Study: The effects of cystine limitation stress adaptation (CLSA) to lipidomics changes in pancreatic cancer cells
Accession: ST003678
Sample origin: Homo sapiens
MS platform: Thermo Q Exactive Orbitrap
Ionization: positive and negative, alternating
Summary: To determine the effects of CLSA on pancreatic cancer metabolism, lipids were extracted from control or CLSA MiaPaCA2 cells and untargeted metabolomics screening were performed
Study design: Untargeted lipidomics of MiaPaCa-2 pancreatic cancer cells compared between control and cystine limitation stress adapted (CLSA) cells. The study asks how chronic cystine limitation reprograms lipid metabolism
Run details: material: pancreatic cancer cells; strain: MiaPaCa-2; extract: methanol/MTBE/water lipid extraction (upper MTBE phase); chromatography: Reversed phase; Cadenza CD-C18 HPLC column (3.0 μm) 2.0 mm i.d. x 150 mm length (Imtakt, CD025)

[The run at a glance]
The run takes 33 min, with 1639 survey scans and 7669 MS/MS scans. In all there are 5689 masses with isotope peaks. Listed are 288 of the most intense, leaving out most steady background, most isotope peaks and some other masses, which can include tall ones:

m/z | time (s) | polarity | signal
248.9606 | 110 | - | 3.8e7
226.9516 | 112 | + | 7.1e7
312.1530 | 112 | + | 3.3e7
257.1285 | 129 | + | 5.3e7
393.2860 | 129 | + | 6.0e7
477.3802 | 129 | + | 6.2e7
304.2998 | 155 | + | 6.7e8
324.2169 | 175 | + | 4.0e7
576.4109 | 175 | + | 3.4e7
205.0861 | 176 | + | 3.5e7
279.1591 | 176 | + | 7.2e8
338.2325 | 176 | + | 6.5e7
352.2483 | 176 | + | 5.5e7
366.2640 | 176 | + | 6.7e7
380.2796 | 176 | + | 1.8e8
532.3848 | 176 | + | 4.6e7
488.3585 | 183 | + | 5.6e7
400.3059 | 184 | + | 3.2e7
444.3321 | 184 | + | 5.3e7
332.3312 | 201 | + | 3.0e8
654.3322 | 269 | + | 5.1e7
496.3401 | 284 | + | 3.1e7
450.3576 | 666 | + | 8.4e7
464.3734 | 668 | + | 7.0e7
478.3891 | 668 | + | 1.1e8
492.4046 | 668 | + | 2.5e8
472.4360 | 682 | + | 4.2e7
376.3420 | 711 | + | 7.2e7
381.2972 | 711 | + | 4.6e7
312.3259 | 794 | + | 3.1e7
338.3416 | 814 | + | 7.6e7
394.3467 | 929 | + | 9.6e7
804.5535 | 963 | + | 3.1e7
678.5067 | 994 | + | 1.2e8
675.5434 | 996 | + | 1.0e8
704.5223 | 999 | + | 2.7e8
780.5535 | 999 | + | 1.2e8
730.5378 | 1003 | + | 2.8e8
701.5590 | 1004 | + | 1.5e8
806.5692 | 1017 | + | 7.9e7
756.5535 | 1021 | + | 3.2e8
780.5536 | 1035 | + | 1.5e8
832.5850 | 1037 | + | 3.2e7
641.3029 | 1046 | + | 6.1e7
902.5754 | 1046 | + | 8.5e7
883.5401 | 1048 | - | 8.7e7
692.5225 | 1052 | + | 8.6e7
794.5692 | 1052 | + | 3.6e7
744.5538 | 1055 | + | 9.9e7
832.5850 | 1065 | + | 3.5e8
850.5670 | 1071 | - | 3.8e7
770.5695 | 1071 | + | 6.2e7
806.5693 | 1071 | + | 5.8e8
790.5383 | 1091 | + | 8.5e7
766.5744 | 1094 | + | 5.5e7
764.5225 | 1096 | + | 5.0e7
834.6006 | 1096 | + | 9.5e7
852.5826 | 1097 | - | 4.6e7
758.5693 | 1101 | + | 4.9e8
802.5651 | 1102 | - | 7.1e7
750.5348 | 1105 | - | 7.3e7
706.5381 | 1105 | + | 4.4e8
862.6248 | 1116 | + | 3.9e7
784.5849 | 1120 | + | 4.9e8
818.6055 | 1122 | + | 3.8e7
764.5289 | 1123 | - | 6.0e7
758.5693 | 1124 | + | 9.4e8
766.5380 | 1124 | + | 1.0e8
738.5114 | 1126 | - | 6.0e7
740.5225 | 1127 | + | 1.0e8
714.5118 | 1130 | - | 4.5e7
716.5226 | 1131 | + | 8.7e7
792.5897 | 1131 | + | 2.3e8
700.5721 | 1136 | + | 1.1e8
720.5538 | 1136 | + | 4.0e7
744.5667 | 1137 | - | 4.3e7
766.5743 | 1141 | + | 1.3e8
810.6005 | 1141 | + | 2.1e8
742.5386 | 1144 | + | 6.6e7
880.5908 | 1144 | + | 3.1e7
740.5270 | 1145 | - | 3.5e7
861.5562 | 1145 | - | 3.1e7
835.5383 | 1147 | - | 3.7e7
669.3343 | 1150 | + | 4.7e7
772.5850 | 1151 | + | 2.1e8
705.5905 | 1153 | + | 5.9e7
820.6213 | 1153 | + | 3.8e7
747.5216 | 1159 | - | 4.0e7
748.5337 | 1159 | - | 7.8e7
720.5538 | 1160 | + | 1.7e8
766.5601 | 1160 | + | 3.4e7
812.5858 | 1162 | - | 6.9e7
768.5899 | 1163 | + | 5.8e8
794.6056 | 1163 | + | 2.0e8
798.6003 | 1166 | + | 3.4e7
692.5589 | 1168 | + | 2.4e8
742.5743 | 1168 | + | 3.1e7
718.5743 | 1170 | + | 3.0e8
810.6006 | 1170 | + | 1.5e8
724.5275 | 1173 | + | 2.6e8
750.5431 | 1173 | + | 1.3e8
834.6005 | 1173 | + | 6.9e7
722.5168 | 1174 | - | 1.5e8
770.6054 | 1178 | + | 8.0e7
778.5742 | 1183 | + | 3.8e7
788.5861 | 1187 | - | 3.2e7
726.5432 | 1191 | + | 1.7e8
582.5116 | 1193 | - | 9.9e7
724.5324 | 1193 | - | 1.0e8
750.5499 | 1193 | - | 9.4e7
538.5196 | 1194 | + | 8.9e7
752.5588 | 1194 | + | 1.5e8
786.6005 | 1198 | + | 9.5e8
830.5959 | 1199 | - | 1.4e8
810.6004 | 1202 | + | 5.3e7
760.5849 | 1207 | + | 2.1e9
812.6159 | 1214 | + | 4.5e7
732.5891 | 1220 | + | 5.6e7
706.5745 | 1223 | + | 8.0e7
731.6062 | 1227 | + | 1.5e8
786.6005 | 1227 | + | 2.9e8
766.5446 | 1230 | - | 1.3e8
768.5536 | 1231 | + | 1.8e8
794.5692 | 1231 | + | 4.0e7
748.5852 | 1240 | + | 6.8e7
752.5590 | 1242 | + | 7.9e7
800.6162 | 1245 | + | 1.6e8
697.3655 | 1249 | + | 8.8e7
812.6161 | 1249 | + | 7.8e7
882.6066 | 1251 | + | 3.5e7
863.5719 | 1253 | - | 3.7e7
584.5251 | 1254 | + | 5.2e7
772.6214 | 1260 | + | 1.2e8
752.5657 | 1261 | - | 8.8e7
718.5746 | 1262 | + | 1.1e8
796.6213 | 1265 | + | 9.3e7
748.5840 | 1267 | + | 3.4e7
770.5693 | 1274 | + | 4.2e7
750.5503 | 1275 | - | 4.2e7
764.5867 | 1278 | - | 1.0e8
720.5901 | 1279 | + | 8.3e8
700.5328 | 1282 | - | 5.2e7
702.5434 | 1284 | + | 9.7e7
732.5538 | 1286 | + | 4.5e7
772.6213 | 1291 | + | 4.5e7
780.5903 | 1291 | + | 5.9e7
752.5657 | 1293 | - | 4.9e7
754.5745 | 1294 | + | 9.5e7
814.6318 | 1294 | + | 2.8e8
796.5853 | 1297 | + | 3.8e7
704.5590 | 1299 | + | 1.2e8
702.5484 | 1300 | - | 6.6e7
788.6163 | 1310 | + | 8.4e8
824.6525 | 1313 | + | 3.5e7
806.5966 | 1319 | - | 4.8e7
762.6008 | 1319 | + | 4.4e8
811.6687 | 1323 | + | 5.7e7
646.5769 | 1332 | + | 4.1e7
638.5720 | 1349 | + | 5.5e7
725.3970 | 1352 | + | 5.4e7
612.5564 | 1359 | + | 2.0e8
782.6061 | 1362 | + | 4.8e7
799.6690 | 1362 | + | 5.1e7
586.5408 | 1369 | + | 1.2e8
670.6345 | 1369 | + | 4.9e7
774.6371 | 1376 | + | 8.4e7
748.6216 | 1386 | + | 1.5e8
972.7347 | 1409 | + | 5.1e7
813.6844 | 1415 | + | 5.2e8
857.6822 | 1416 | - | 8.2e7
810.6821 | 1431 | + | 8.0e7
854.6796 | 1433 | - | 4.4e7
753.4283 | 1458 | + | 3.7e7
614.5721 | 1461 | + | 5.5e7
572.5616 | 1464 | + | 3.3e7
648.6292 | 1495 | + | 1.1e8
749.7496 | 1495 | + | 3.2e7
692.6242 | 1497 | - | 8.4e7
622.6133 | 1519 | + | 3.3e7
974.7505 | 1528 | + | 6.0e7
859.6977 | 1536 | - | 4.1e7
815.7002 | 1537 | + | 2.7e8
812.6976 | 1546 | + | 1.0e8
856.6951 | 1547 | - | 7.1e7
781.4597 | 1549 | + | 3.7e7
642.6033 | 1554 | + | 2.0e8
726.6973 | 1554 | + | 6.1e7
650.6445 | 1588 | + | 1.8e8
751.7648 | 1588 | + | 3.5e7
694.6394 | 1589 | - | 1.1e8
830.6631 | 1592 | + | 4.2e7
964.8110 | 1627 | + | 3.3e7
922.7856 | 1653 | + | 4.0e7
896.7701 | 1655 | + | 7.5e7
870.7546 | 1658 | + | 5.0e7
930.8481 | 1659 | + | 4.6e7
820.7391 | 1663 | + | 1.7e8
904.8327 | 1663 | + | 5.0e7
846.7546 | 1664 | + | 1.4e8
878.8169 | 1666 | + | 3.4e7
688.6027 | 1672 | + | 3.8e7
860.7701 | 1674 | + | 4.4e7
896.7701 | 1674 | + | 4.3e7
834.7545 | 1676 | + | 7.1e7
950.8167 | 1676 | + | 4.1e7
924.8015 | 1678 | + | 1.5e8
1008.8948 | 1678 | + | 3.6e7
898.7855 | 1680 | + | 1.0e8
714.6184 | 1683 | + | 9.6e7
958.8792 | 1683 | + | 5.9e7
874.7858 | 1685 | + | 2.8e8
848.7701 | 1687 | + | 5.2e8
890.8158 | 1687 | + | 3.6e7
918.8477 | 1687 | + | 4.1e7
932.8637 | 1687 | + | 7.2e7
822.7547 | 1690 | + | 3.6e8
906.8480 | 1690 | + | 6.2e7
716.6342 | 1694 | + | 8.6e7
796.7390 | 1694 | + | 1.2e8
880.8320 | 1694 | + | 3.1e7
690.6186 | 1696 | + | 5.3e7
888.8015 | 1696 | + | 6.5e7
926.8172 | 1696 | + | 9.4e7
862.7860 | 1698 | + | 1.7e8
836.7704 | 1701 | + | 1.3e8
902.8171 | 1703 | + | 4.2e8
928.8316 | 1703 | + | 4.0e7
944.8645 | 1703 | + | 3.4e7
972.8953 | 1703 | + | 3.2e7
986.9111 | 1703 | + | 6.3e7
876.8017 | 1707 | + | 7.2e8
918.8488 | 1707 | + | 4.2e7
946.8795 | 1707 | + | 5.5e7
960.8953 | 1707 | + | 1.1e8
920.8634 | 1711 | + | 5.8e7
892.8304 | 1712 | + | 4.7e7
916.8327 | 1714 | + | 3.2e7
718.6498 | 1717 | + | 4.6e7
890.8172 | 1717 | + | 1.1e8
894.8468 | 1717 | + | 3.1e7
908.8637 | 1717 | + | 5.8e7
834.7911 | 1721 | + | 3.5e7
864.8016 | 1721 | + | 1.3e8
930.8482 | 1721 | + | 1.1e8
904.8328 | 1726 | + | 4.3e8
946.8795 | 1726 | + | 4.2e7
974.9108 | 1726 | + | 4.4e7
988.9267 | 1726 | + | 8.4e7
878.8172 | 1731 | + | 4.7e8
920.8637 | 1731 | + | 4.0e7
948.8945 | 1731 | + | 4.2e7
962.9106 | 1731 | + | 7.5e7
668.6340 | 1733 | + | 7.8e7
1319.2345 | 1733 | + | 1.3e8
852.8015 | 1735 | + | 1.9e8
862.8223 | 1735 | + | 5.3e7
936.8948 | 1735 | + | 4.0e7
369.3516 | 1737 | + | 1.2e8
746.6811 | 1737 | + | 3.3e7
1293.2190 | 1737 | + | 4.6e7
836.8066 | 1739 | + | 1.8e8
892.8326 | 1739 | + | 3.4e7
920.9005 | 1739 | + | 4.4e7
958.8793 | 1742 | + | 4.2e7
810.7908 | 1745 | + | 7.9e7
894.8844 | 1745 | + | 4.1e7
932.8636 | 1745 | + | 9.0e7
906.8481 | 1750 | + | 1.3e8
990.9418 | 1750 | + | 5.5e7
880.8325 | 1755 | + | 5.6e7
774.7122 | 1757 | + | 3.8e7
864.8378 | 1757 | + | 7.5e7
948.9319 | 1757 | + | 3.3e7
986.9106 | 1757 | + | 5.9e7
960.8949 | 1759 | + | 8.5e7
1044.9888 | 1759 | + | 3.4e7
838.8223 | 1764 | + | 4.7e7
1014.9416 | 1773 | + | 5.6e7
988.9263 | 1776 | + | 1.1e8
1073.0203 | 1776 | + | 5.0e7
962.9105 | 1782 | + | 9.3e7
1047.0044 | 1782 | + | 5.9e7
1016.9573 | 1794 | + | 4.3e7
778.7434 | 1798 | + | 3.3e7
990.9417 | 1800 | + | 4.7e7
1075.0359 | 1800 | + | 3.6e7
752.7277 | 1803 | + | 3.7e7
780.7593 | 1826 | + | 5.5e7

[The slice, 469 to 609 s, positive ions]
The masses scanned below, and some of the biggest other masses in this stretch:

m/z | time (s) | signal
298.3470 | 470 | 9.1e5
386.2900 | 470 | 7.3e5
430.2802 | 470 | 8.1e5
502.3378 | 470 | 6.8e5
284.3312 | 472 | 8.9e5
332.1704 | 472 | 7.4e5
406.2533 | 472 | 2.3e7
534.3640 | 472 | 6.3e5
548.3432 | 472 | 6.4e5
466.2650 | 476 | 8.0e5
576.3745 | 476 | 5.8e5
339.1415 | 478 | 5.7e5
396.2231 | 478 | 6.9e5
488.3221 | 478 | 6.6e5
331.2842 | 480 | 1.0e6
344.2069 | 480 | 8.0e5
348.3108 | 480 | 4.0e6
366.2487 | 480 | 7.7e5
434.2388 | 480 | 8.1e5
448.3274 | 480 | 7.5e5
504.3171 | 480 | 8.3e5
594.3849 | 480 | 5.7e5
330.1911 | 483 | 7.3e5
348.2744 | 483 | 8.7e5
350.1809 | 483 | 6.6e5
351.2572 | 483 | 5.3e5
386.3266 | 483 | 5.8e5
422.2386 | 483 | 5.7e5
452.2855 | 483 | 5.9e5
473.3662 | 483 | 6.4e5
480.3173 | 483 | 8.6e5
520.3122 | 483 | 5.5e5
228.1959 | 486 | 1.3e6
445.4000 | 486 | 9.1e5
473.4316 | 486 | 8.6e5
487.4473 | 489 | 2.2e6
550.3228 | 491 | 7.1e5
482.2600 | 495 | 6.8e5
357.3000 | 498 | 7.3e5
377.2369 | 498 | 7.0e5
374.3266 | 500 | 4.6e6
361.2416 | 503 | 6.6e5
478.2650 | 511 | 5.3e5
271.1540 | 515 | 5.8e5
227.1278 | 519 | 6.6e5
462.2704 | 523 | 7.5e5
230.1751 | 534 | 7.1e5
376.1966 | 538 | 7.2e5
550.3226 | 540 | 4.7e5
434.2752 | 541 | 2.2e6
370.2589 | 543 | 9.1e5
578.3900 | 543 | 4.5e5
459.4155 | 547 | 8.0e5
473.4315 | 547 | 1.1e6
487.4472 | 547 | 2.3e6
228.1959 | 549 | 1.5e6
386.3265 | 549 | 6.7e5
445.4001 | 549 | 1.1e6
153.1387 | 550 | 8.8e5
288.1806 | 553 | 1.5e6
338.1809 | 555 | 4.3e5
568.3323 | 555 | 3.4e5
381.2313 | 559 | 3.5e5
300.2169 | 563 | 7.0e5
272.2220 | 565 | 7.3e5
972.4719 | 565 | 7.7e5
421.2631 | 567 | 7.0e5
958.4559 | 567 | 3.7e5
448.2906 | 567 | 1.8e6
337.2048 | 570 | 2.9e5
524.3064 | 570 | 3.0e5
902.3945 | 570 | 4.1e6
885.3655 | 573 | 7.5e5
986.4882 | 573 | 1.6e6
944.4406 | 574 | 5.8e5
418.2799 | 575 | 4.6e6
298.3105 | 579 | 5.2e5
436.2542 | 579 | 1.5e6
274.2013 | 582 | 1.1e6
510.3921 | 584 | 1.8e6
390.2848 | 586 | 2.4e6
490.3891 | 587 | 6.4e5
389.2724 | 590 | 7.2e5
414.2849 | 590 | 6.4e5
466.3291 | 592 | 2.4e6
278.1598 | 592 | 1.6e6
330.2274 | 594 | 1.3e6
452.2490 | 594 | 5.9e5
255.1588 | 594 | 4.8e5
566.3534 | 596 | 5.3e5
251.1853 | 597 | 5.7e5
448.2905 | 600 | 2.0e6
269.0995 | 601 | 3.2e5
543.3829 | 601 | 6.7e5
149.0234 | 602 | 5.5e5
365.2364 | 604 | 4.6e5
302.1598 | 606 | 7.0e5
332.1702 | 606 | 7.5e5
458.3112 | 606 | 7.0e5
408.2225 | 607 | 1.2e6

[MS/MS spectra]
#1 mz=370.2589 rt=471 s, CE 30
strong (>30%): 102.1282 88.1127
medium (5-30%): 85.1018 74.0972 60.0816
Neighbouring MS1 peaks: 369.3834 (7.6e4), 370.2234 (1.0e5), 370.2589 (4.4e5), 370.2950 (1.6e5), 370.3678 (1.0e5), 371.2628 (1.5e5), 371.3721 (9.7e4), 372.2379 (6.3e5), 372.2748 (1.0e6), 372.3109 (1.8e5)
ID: Tentative composition C20H36NO5+. Estimated probability 0.73.
Fragment ions: 102.1282 = C6H16N+; 88.1127 = C5H14N+; 85.1018 = C6H13+; 74.0972 = C4H12N+; 60.0816 = C3H10N+

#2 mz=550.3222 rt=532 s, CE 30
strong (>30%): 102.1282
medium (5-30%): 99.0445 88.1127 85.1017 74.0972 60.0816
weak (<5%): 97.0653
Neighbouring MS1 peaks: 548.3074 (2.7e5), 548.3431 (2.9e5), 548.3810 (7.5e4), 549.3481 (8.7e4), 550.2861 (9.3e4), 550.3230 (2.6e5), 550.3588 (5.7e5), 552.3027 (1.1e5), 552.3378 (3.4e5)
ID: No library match. Candidate ion formulas, none certain: C26H48NO11+, score 0.75. Assuming C26H48NO11+: fragment formulas: 99.0445 C5H7O2+, 97.0653 C6H9O+, 85.1017 C6H13+. The spectrum may be mixed.

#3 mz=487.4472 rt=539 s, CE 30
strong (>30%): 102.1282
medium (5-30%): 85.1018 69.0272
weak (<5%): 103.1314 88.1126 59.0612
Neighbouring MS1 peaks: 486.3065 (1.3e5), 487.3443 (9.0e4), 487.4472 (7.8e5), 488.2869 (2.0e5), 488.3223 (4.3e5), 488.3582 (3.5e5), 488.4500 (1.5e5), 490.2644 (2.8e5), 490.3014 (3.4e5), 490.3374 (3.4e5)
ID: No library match. Candidate ion formulas, none certain: C28H59N2O4+, score 0.42. Low-mass fragments fit 102.1282 C6H16N+, 85.1018 C6H13+.

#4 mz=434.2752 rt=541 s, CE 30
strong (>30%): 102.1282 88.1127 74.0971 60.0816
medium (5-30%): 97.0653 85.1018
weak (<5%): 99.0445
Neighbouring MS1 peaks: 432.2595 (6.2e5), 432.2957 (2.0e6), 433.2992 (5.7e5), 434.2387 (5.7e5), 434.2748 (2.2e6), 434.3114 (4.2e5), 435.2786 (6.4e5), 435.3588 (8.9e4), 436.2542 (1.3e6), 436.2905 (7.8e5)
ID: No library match. Candidate ion formulas, none certain: C21H40NO8+, score 0.90. Assuming C21H40NO8+: fragments: 99.0445 C5H7O2+, 97.0653 C6H9O+, 85.1018 C6H13+.

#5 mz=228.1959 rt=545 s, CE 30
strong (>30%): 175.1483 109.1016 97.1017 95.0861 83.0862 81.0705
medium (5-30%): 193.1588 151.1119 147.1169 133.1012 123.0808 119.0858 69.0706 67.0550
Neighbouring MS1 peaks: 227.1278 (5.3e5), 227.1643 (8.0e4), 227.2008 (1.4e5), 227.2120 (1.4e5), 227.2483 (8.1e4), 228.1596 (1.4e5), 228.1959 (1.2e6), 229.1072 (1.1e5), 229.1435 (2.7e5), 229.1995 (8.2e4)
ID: The ion is C13H26NO2+. Estimated probability 1.00. Likely class: Fatty Acyls.
Fragment ions: 193.1588 = C13H21O+; 175.1483 = C13H19+; 151.1119 = C10H15O+; 147.1169 = C11H15+; 133.1012 = C10H13+; 123.0808 = C8H11O+; 119.0858 = C9H11+; 109.1016 = C8H13+; 97.1017 = C7H13+; 95.0861 = C7H11+; 83.0862 = C6H11+; 81.0705 = C6H9+; 69.0706 = C5H9+; 67.0550 = C5H7+

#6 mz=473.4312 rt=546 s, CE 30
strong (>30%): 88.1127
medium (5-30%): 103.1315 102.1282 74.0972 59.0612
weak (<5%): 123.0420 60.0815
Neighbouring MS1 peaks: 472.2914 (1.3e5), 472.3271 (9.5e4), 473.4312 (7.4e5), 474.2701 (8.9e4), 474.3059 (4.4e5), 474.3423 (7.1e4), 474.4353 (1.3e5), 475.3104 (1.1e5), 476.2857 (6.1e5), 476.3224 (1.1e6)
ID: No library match. Candidate ion formulas, none certain: C27H57N2O4+, score 0.87. Assuming C27H57N2O4+: assigned ions: 102.1282 C6H16N+, 88.1127 C5H14N+, 74.0972 C4H12N+, 60.0815 C3H10N+, 59.0612 C2H7N2+.

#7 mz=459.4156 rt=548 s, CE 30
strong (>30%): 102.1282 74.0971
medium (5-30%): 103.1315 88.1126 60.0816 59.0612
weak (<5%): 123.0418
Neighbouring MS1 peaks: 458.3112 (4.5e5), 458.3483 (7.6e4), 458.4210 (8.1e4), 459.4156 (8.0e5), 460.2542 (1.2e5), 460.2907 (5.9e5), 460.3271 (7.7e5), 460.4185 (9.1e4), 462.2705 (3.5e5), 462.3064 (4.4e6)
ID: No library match. Candidate ion formulas, none certain: C26H55N2O4+, score 0.46. Low-mass fragments fit 102.1282 C6H16N+, 88.1126 C5H14N+, 74.0971 C4H12N+, 60.0816 C3H10N+, 59.0612 C2H7N2+.

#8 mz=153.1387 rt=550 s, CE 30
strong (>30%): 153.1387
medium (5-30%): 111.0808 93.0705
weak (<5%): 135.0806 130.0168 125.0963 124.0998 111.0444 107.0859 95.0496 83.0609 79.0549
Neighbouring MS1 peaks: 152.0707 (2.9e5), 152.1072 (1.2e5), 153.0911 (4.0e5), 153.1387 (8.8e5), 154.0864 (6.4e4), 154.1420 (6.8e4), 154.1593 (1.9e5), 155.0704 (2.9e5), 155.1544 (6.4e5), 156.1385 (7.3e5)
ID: Tentative composition C9H17N2+.

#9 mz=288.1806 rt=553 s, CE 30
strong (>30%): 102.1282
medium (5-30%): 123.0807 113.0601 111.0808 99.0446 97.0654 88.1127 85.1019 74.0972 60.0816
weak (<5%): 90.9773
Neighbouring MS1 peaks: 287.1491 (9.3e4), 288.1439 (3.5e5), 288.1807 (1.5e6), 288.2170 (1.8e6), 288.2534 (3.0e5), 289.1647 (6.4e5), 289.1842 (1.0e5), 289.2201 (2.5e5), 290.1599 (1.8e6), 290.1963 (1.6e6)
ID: Tentative composition C14H26NO5+. Estimated probability 0.85. The spectrum may be mixed.
Fragment ions: 123.0807 = C8H11O+; 113.0601 = C6H9O2+; 111.0808 = C7H11O+; 99.0446 = C5H7O2+; 97.0654 = C6H9O+; 85.1019 = C6H13+

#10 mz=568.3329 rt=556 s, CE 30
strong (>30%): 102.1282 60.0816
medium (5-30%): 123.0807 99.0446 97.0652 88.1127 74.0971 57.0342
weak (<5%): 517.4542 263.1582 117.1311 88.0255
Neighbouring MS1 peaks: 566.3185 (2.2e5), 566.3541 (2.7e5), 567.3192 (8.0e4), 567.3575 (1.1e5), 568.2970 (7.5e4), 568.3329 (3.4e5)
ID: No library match. Candidate ion formulas, none certain: C26H50NO12+, score 0.75. Assuming C26H50NO12+: peaks explained: 123.0807 C8H11O+, 99.0446 C5H7O2+, 97.0652 C6H9O+, 57.0342 C3H5O+.

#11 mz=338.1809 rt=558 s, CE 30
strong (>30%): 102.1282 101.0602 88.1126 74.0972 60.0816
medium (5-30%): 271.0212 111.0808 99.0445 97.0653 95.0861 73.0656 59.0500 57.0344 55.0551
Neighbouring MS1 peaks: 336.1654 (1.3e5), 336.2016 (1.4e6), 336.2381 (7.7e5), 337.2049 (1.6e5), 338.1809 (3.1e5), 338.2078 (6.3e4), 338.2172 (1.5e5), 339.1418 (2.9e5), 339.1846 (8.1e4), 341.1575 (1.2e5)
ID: Tentative composition C14H28NO8+. Estimated probability 0.63.
Fragment ions: 111.0808 = C7H11O+; 101.0602 = C5H9O2+; 99.0445 = C5H7O2+; 97.0653 = C6H9O+; 95.0861 = C7H11+; 73.0656 = C4H9O+; 59.0500 = C3H7O+; 57.0344 = C3H5O+; 55.0551 = C4H7+

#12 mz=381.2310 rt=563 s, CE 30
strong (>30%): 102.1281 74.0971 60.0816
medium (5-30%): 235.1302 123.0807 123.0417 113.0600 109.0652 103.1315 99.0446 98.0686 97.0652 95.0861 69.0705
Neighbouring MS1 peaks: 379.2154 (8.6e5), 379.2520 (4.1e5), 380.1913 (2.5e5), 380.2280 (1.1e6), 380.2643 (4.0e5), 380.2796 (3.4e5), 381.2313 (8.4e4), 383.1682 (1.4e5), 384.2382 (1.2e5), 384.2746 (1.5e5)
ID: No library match. No formula scored well. Low-mass fragments fit 123.0807 C8H11O+, 113.0600 C6H9O2+, 109.0652 C7H9O+, 102.1281 C6H16N+, 99.0446 C5H7O2+, 97.0652 C6H9O+, 95.0861 C7H11+, 74.0971 C4H12N+, 69.0705 C5H9+, 60.0816 C3H10N+.

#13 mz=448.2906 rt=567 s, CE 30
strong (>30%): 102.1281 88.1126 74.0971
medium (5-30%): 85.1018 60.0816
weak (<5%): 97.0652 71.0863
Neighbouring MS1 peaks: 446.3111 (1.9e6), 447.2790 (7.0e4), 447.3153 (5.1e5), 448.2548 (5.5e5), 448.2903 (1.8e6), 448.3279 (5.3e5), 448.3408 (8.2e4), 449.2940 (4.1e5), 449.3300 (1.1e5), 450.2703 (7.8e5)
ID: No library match. Candidate ion formulas, none certain: C22H42NO8+, score 0.88. Assuming C22H42NO8+: assigned ions: 102.1281 C6H16N+, 97.0652 C6H9O+, 88.1126 C5H14N+, 85.1018 C6H13+, 74.0971 C4H12N+, 71.0863 C5H11+, 60.0816 C3H10N+.

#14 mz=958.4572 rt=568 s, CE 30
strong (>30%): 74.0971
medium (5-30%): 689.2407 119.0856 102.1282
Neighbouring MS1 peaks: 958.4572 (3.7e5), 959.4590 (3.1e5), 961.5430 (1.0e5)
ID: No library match. No formula scored well. Low-mass fragments fit 119.0856 C9H11+, 102.1282 C6H16N+, 74.0971 C4H12N+.

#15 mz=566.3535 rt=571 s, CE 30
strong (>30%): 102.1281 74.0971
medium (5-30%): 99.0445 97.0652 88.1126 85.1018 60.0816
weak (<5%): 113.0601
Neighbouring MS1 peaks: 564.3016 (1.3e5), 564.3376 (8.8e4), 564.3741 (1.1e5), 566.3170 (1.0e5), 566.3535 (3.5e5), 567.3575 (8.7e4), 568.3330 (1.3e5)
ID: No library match. Candidate ion formulas, none certain: C27H52NO11+, score 0.88. Assuming C27H52NO11+: fragments: 113.0601 C6H9O2+, 99.0445 C5H7O2+, 97.0652 C6H9O+, 85.1018 C6H13+.

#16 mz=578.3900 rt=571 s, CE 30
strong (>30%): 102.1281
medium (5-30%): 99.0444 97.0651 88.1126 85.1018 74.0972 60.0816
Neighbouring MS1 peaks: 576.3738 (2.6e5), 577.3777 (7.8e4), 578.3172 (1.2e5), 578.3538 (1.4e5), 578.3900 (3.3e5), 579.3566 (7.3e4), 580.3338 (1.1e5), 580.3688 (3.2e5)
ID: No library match. Candidate ion formulas, none certain: C29H56NO10+, score 0.59. Assuming C29H56NO10+: peaks explained: 99.0444 C5H7O2+, 97.0651 C6H9O+, 85.1018 C6H13+.

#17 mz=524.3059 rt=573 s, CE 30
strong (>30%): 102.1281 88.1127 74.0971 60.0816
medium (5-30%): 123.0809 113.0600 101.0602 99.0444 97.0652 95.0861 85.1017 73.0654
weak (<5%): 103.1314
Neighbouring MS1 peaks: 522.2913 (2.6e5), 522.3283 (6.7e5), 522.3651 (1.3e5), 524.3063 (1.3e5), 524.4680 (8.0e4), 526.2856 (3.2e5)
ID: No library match. Candidate ion formulas, none certain: C24H46NO11+, score 0.69; C28H46NO6S+, score 0.12. Assuming C24H46NO11+: fragments: 123.0809 C8H11O+, 113.0600 C6H9O2+, 101.0602 C5H9O2+, 99.0444 C5H7O2+, 97.0652 C6H9O+, 95.0861 C7H11+, 85.1017 C6H13+, 73.0654 C4H9O+.

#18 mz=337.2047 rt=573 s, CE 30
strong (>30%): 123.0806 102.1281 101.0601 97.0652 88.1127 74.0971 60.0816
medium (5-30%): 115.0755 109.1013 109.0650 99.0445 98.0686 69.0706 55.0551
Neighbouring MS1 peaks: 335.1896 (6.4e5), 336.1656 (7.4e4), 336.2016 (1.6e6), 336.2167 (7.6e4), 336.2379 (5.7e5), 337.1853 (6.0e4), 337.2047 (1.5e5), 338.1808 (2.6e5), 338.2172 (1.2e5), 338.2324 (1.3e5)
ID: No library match. No formula scored well. Low-mass fragments fit 123.0806 C8H11O+, 115.0755 C6H11O2+, 109.1013 C8H13+, 109.0650 C7H9O+, 102.1281 C6H16N+, 101.0601 C5H9O2+, 99.0445 C5H7O2+, 97.0652 C6H9O+, 88.1127 C5H14N+, 74.0971 C4H12N+, 69.0706 C5H9+, 60.0816 C3H10N+, 55.0551 C4H7+.

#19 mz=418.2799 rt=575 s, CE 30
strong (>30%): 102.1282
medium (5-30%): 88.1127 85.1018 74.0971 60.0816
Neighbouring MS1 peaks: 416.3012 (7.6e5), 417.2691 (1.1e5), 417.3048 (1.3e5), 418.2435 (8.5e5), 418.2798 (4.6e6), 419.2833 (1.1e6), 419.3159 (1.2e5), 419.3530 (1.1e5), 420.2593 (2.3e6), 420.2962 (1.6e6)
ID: Tentative composition C21H40NO7+. The call may need more than this one scan. Estimated probability 0.56.
Fragment ions: 85.1018 = C6H13+

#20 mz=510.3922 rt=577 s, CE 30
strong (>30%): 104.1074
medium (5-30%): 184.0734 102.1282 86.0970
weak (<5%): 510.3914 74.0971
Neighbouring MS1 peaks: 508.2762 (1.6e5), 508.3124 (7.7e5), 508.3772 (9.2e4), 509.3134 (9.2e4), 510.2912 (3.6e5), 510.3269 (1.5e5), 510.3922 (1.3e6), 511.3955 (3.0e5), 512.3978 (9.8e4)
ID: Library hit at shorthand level: LPC O-18:0 | C26H56NO6P | [M+H]+.
Fragment ions: 510.3914 = C26H57NO6P+ (precursor); 184.0734 = C5H15NO4P+; 104.1074 = C5H14NO+; 86.0970 = C5H12N+

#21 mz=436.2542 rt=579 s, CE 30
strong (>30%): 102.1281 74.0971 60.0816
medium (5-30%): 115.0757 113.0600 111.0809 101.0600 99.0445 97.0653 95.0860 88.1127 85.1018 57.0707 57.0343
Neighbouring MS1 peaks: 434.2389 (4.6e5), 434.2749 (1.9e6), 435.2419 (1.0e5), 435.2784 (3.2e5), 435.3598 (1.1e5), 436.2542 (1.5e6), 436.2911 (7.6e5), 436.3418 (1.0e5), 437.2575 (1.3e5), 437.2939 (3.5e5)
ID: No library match. Candidate ion formulas, none certain: C20H38NO9+, score 0.88. Assuming C20H38NO9+: assigned product ions: 115.0757 C6H11O2+, 113.0600 C6H9O2+, 111.0809 C7H11O+, 101.0600 C5H9O2+, 99.0445 C5H7O2+, 97.0653 C6H9O+, 95.0860 C7H11+, 85.1018 C6H13+, 57.0707 C4H9+, 57.0343 C3H5O+.

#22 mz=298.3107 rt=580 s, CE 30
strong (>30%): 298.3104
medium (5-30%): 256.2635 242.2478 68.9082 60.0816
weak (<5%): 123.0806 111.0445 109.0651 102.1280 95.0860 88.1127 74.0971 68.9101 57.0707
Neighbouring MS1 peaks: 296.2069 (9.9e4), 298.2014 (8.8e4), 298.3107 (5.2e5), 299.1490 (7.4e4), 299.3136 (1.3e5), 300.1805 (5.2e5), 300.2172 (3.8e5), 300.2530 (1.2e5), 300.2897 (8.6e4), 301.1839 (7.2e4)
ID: Ion C19H40NO+, likely [M+H]+ of C19H39NO; structure open. Estimated probability 0.89.
Fragment ions: 298.3104 = C19H40NO+ (precursor); 256.2635 = C16H34NO+; 242.2478 = C15H32NO+; 102.1280 = C6H16N+; 95.0860 = C7H11+; 88.1127 = C5H14N+; 74.0971 = C4H12N+; 60.0816 = C3H10N+; 57.0707 = C4H9+

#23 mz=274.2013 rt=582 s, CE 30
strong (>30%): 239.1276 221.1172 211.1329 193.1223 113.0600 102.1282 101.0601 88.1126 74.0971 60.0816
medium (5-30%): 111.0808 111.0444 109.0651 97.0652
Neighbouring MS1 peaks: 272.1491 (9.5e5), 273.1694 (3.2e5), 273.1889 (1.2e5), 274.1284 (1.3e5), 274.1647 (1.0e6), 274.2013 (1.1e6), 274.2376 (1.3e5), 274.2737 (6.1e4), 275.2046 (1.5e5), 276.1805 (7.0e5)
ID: Tentative composition C14H28NO4+. Estimated probability 0.85. The spectrum may be mixed.
Fragment ions: 211.1329 = C12H19O3+; 193.1223 = C12H17O2+; 113.0600 = C6H9O2+; 111.0808 = C7H11O+; 111.0444 = C6H7O2+; 109.0651 = C7H9O+; 101.0601 = C5H9O2+; 97.0652 = C6H9O+

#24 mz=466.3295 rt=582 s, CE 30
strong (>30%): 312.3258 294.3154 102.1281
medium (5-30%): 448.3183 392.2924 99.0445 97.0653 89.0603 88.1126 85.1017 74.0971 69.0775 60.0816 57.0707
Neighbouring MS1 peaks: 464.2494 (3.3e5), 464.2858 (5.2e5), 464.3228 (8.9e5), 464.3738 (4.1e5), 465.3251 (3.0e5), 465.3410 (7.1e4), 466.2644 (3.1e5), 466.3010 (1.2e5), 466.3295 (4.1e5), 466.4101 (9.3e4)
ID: Probably LPE O-18:1, C23H48NO6P, as [M+H]+. Estimated probability 0.77. The spectrum may be mixed.
Fragment ions: 448.3183 = C23H47NO5P+; 392.2924 = C20H43NO4P+; 312.3258 = C20H42NO+; 294.3154 = C20H40N+; 102.1281 = C6H16N+; 99.0445 = C5H7O2+; 97.0653 = C6H9O+; 88.1126 = C5H14N+; 85.1017 = C6H13+; 74.0971 = C4H12N+; 60.0816 = C3H10N+; 57.0707 = C4H9+

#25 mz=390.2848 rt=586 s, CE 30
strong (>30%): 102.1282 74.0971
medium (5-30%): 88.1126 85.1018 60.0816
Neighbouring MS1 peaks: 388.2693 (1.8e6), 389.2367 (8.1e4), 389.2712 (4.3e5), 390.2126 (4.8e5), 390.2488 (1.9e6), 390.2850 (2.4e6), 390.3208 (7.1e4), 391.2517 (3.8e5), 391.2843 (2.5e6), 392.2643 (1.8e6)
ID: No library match. No formula scored well. Low-mass fragments fit 102.1282 C6H16N+, 88.1126 C5H14N+, 85.1018 C6H13+, 74.0971 C4H12N+, 60.0816 C3H10N+. The spectrum may be mixed.

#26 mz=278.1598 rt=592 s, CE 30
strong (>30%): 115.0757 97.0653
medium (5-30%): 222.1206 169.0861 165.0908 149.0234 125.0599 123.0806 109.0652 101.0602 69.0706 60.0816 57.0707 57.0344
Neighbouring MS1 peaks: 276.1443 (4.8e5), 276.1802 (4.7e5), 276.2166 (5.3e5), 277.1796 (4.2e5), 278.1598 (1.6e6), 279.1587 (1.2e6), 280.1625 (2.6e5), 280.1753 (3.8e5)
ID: Ion C12H24NO6+, likely [M+NH4]+ of C12H20O6; structure open. Estimated probability 0.80.
Fragment ions: 169.0861 = C9H13O3+; 165.0908 = C10H13O2+; 149.0234 = C8H5O3+; 125.0599 = C7H9O2+; 123.0806 = C8H11O+; 115.0757 = C6H11O2+; 109.0652 = C7H9O+; 101.0602 = C5H9O2+; 97.0653 = C6H9O+; 69.0706 = C5H9+; 57.0707 = C4H9+; 57.0344 = C3H5O+

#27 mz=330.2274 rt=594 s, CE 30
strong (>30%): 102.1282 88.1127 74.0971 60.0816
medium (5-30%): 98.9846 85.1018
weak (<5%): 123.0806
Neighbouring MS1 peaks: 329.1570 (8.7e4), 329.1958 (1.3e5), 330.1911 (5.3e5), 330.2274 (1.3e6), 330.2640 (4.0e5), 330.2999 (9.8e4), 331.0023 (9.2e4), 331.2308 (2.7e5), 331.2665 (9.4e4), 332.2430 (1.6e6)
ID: Tentative composition C17H32NO5+. Another ion of the same compound would help confirm this. Estimated probability 0.84.
Fragment ions: 123.0806 = C8H11O+; 102.1282 = C6H16N+; 88.1127 = C5H14N+; 85.1018 = C6H13+; 74.0971 = C4H12N+; 60.0816 = C3H10N+

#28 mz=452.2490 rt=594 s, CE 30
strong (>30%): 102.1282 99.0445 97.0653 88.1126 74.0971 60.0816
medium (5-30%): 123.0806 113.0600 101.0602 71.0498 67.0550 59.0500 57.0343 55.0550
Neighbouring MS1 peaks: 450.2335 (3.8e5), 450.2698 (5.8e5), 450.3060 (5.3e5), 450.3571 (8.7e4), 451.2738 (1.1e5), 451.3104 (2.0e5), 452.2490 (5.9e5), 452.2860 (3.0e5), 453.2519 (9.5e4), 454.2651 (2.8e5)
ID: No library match. Candidate ion formulas, none certain: C20H38NO10+, score 0.89. Assuming C20H38NO10+: fragment formulas: 123.0806 C8H11O+, 113.0600 C6H9O2+, 101.0602 C5H9O2+, 99.0445 C5H7O2+, 97.0653 C6H9O+, 71.0498 C4H7O+, 67.0550 C5H7+, 59.0500 C3H7O+, 57.0343 C3H5O+, 55.0550 C4H7+.

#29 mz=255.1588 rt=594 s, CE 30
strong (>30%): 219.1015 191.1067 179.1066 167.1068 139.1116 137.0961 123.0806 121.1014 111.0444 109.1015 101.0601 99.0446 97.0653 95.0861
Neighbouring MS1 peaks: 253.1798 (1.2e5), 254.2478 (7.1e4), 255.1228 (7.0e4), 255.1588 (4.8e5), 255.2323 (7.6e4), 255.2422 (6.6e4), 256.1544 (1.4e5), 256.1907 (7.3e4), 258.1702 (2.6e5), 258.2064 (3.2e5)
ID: Ion C14H23O4+, likely [M+H]+ of C14H22O4; structure open. Estimated probability 0.78.
Fragment ions: 191.1067 = C12H15O2+; 179.1066 = C11H15O2+; 167.1068 = C10H15O2+; 139.1116 = C9H15O+; 137.0961 = C9H13O+; 123.0806 = C8H11O+; 121.1014 = C9H13+; 111.0444 = C6H7O2+; 109.1015 = C8H13+; 101.0601 = C5H9O2+; 99.0446 = C5H7O2+; 97.0653 = C6H9O+; 95.0861 = C7H11+

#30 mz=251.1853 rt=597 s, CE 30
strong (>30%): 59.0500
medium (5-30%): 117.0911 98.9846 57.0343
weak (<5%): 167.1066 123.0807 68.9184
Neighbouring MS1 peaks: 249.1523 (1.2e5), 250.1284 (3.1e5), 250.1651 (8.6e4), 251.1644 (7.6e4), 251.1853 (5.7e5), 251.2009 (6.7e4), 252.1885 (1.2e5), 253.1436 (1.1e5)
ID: Tentatively Tetrapropylene glycol, CC(O)COC(C)COC(C)COC(C)CO or a related isomer (C12H26O5, [M+H]+). Estimated probability 0.51. Likely class: Organooxygen compounds.
Fragment ions: 167.1066 = C10H15O2+; 123.0807 = C8H11O+; 117.0911 = C6H13O2+; 59.0500 = C3H7O+; 57.0343 = C3H5O+
Ranked candidates for C12H26O5 [M+H]+: Tetrapropylene glycol, CC(O)COC(C)COC(C)COC(C)CO, p=0.32; CC(O)COCC(C)OC(C)COCC(C)O, p=0.07; 1-[2-[2-(2-hydroxypropoxy)propoxy]propoxy]propan-2-ol, CC(O)COCC(C)OCC(C)OCC(C)O, p=0.06; 3-[3-[3-(3-hydroxypropoxy)propoxy]propoxy]propan-1-ol, OCCCOCCCOCCCOCCCO, p=0.04; other, p=0.51

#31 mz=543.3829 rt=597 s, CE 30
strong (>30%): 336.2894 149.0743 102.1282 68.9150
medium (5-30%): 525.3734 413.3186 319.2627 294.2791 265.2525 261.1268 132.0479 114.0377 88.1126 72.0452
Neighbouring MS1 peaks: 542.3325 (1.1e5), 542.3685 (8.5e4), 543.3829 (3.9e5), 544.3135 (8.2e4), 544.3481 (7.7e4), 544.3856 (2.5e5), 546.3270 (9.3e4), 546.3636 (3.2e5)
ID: Tentative composition C29H55N2O5S+. The call may need more than this one scan. Estimated probability 0.71.
Fragment ions: 525.3734 = C29H53N2O4S+; 336.2894 = C21H38NO2+; 319.2627 = C21H35O2+; 294.2791 = C19H36NO+; 265.2525 = C18H33O+; 149.0743 = C5H13N2OS+; 132.0479 = C5H10NOS+; 114.0377 = C5H8NS+; 102.1282 = C6H16N+; 88.1126 = C5H14N+; 72.0452 = C3H6NO+

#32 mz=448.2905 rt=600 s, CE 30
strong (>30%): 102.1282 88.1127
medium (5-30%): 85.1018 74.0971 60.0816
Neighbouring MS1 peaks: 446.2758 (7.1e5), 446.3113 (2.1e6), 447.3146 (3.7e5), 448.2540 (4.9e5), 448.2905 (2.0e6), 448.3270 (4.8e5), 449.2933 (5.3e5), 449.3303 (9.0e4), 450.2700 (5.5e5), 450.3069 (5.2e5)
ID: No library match. Candidate ion formulas, none certain: C22H42NO8+, score 0.88. Low-mass fragments fit 102.1282 C6H16N+, 88.1127 C5H14N+, 85.1018 C6H13+, 74.0971 C4H12N+, 60.0816 C3H10N+.

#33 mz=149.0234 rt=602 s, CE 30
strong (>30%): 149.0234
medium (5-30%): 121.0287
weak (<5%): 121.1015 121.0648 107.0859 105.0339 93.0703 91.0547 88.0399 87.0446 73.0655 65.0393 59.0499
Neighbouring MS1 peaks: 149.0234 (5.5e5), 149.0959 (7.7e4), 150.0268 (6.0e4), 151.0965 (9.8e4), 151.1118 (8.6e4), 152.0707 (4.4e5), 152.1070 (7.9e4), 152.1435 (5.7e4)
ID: The ion is C8H5O3+. A better scan would help confirm this.

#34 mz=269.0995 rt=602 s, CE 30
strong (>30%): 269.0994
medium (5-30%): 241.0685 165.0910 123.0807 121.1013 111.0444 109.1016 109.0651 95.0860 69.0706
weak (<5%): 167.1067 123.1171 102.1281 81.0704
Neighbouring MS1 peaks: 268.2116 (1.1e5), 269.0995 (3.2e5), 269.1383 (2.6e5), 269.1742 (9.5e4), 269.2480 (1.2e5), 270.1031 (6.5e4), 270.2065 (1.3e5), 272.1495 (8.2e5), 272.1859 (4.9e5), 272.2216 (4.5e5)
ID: The ion is C11H18NaO6+. Another ion of the same compound would help confirm this. Estimated probability 0.98.
Fragment ions: 269.0994 = C11H18NaO6+ (precursor); 241.0685 = C9H14NaO6+; 167.1067 = C10H15O2+; 165.0910 = C10H13O2+; 123.1171 = C9H15+; 123.0807 = C8H11O+; 121.1013 = C9H13+; 111.0444 = C6H7O2+; 109.1016 = C8H13+; 109.0651 = C7H9O+; 95.0860 = C7H11+; 81.0704 = C6H9+; 69.0706 = C5H9+

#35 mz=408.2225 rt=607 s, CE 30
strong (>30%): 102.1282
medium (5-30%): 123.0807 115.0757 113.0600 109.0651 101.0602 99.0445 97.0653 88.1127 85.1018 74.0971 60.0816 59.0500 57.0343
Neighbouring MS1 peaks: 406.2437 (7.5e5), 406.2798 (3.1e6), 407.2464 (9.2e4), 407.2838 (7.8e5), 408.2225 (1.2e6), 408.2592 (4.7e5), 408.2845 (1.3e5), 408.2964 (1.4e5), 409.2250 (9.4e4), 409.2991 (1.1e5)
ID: Tentative composition C18H34NO9+. Estimated probability 0.78.
Fragment ions: 123.0807 = C8H11O+; 115.0757 = C6H11O2+; 113.0600 = C6H9O2+; 109.0651 = C7H9O+; 101.0602 = C5H9O2+; 99.0445 = C5H7O2+; 97.0653 = C6H9O+; 85.1018 = C6H13+; 59.0500 = C3H7O+; 57.0343 = C3H5O+

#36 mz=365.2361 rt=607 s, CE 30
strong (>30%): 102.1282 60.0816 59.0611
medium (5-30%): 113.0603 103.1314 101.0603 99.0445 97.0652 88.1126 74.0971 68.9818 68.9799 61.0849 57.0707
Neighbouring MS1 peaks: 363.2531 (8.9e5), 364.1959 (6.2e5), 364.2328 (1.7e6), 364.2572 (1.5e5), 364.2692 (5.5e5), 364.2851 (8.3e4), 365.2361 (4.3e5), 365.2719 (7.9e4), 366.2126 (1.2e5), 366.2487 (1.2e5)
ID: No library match. No formula scored well. Low-mass fragments fit 113.0603 C6H9O2+, 102.1282 C6H16N+, 101.0603 C5H9O2+, 99.0445 C5H7O2+, 97.0652 C6H9O+, 88.1126 C5H14N+, 74.0971 C4H12N+, 60.0816 C3H10N+, 59.0611 C2H7N2+, 57.0707 C4H9+.

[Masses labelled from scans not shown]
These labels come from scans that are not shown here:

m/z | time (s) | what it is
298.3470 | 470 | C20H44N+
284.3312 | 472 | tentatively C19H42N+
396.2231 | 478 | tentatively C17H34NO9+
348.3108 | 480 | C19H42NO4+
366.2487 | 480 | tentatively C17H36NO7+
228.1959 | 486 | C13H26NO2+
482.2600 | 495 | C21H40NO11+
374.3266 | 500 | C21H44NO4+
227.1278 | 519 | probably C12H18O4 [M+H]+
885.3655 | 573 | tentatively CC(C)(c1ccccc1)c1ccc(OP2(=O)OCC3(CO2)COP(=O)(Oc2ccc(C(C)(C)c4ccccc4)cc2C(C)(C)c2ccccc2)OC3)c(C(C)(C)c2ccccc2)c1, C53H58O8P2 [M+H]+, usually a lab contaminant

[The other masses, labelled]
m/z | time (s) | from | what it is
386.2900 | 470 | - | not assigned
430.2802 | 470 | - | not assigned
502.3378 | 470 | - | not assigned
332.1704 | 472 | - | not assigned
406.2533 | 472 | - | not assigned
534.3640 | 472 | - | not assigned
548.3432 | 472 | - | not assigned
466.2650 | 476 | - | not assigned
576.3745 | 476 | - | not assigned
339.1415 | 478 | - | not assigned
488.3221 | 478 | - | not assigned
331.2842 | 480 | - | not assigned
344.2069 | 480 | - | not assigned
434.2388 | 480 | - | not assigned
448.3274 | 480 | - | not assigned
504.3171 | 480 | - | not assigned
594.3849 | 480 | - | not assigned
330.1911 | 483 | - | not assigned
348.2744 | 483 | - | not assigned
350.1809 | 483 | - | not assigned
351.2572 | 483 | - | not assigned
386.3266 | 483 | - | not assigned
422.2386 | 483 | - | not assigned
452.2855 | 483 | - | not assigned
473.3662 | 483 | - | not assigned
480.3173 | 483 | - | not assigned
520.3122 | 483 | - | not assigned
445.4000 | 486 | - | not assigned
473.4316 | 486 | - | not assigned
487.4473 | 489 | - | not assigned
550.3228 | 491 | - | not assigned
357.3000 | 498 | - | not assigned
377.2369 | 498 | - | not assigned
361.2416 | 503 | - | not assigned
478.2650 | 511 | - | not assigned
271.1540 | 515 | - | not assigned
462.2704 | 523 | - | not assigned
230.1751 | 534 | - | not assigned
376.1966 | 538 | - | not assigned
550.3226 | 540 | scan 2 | not assigned
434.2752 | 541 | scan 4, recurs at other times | not assigned (perhaps background, or a peak's tail)
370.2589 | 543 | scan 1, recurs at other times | tentatively C20H36NO5+ (perhaps background, or a peak's tail)
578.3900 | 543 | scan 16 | not assigned
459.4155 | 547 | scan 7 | not assigned
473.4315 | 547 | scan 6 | not assigned
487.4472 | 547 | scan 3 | not assigned
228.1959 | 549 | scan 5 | C13H26NO2+
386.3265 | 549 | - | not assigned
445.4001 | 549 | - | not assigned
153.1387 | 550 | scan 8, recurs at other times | tentatively C9H17N2+ (perhaps background, or a peak's tail)
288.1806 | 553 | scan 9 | tentatively C14H26NO5+ (the spectrum may be mixed)
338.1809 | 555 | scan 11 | tentatively C14H28NO8+
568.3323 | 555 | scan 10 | not assigned
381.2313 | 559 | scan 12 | not assigned
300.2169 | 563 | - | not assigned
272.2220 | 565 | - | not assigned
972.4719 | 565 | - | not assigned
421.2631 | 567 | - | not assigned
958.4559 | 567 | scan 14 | not assigned
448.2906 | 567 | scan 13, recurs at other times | not assigned (perhaps background, or a peak's tail)
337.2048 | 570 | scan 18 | not assigned
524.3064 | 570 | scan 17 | not assigned
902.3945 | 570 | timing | probably [M+NH4]+ of the molecule that gives 885.3655 (C53H58O8P2), usually a lab contaminant
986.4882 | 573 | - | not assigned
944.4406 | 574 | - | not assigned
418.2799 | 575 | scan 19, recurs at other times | tentatively C21H40NO7+ (perhaps background, or a peak's tail)
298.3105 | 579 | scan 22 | probably C19H39NO [M+H]+
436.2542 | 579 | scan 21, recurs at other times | not assigned (perhaps background, or a peak's tail)
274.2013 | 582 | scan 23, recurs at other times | tentatively C14H28NO4+ (the spectrum may be mixed) (perhaps background, or a peak's tail)
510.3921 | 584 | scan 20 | putatively LPC O-18:0, C26H56NO6P [M+H]+
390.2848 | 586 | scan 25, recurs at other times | not assigned (perhaps background, or a peak's tail)
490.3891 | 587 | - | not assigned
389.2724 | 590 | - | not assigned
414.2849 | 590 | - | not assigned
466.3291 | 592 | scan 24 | likely LPE O-18:1, C23H48NO6P [M+H]+ (the spectrum may be mixed)
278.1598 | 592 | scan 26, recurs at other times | probably C12H20O6 [M+NH4]+ (perhaps background, or a peak's tail)
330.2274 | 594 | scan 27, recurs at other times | tentatively C17H32NO5+ (perhaps background, or a peak's tail)
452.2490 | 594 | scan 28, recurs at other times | not assigned (perhaps background, or a peak's tail)
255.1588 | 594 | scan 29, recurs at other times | probably C14H22O4 [M+H]+ (perhaps background, or a peak's tail)
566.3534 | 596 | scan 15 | not assigned
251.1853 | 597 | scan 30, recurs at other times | tentatively Tetrapropylene glycol or an isomer, C12H26O5 [M+H]+, usually a lab contaminant (perhaps background, or a peak's tail)
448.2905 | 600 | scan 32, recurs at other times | not assigned (perhaps background, or a peak's tail)
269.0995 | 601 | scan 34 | probably C11H18NaO6+
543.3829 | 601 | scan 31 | tentatively C29H55N2O5S+
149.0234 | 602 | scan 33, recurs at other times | probably C8H5O3+ (perhaps background, or a peak's tail)
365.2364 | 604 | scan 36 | not assigned
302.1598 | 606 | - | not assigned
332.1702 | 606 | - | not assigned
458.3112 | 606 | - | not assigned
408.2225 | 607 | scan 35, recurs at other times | tentatively C18H34NO9+ (perhaps background, or a peak's tail)

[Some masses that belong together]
- At 573 s, 2 masses probably come from one molecule, tentatively CC(C)(c1ccccc1)c1ccc(OP2(=O)OCC3(CO2)COP(=O)(Oc2ccc(C(C)(C)c4ccccc4)cc2C(C)(C)c2ccccc2)OC3)c(C(C)(C)c2ccccc2)c1 (C53H58O8P2), usually a lab contaminant: 885.3655 [M+H]+ and 902.3945 [M+NH4]+.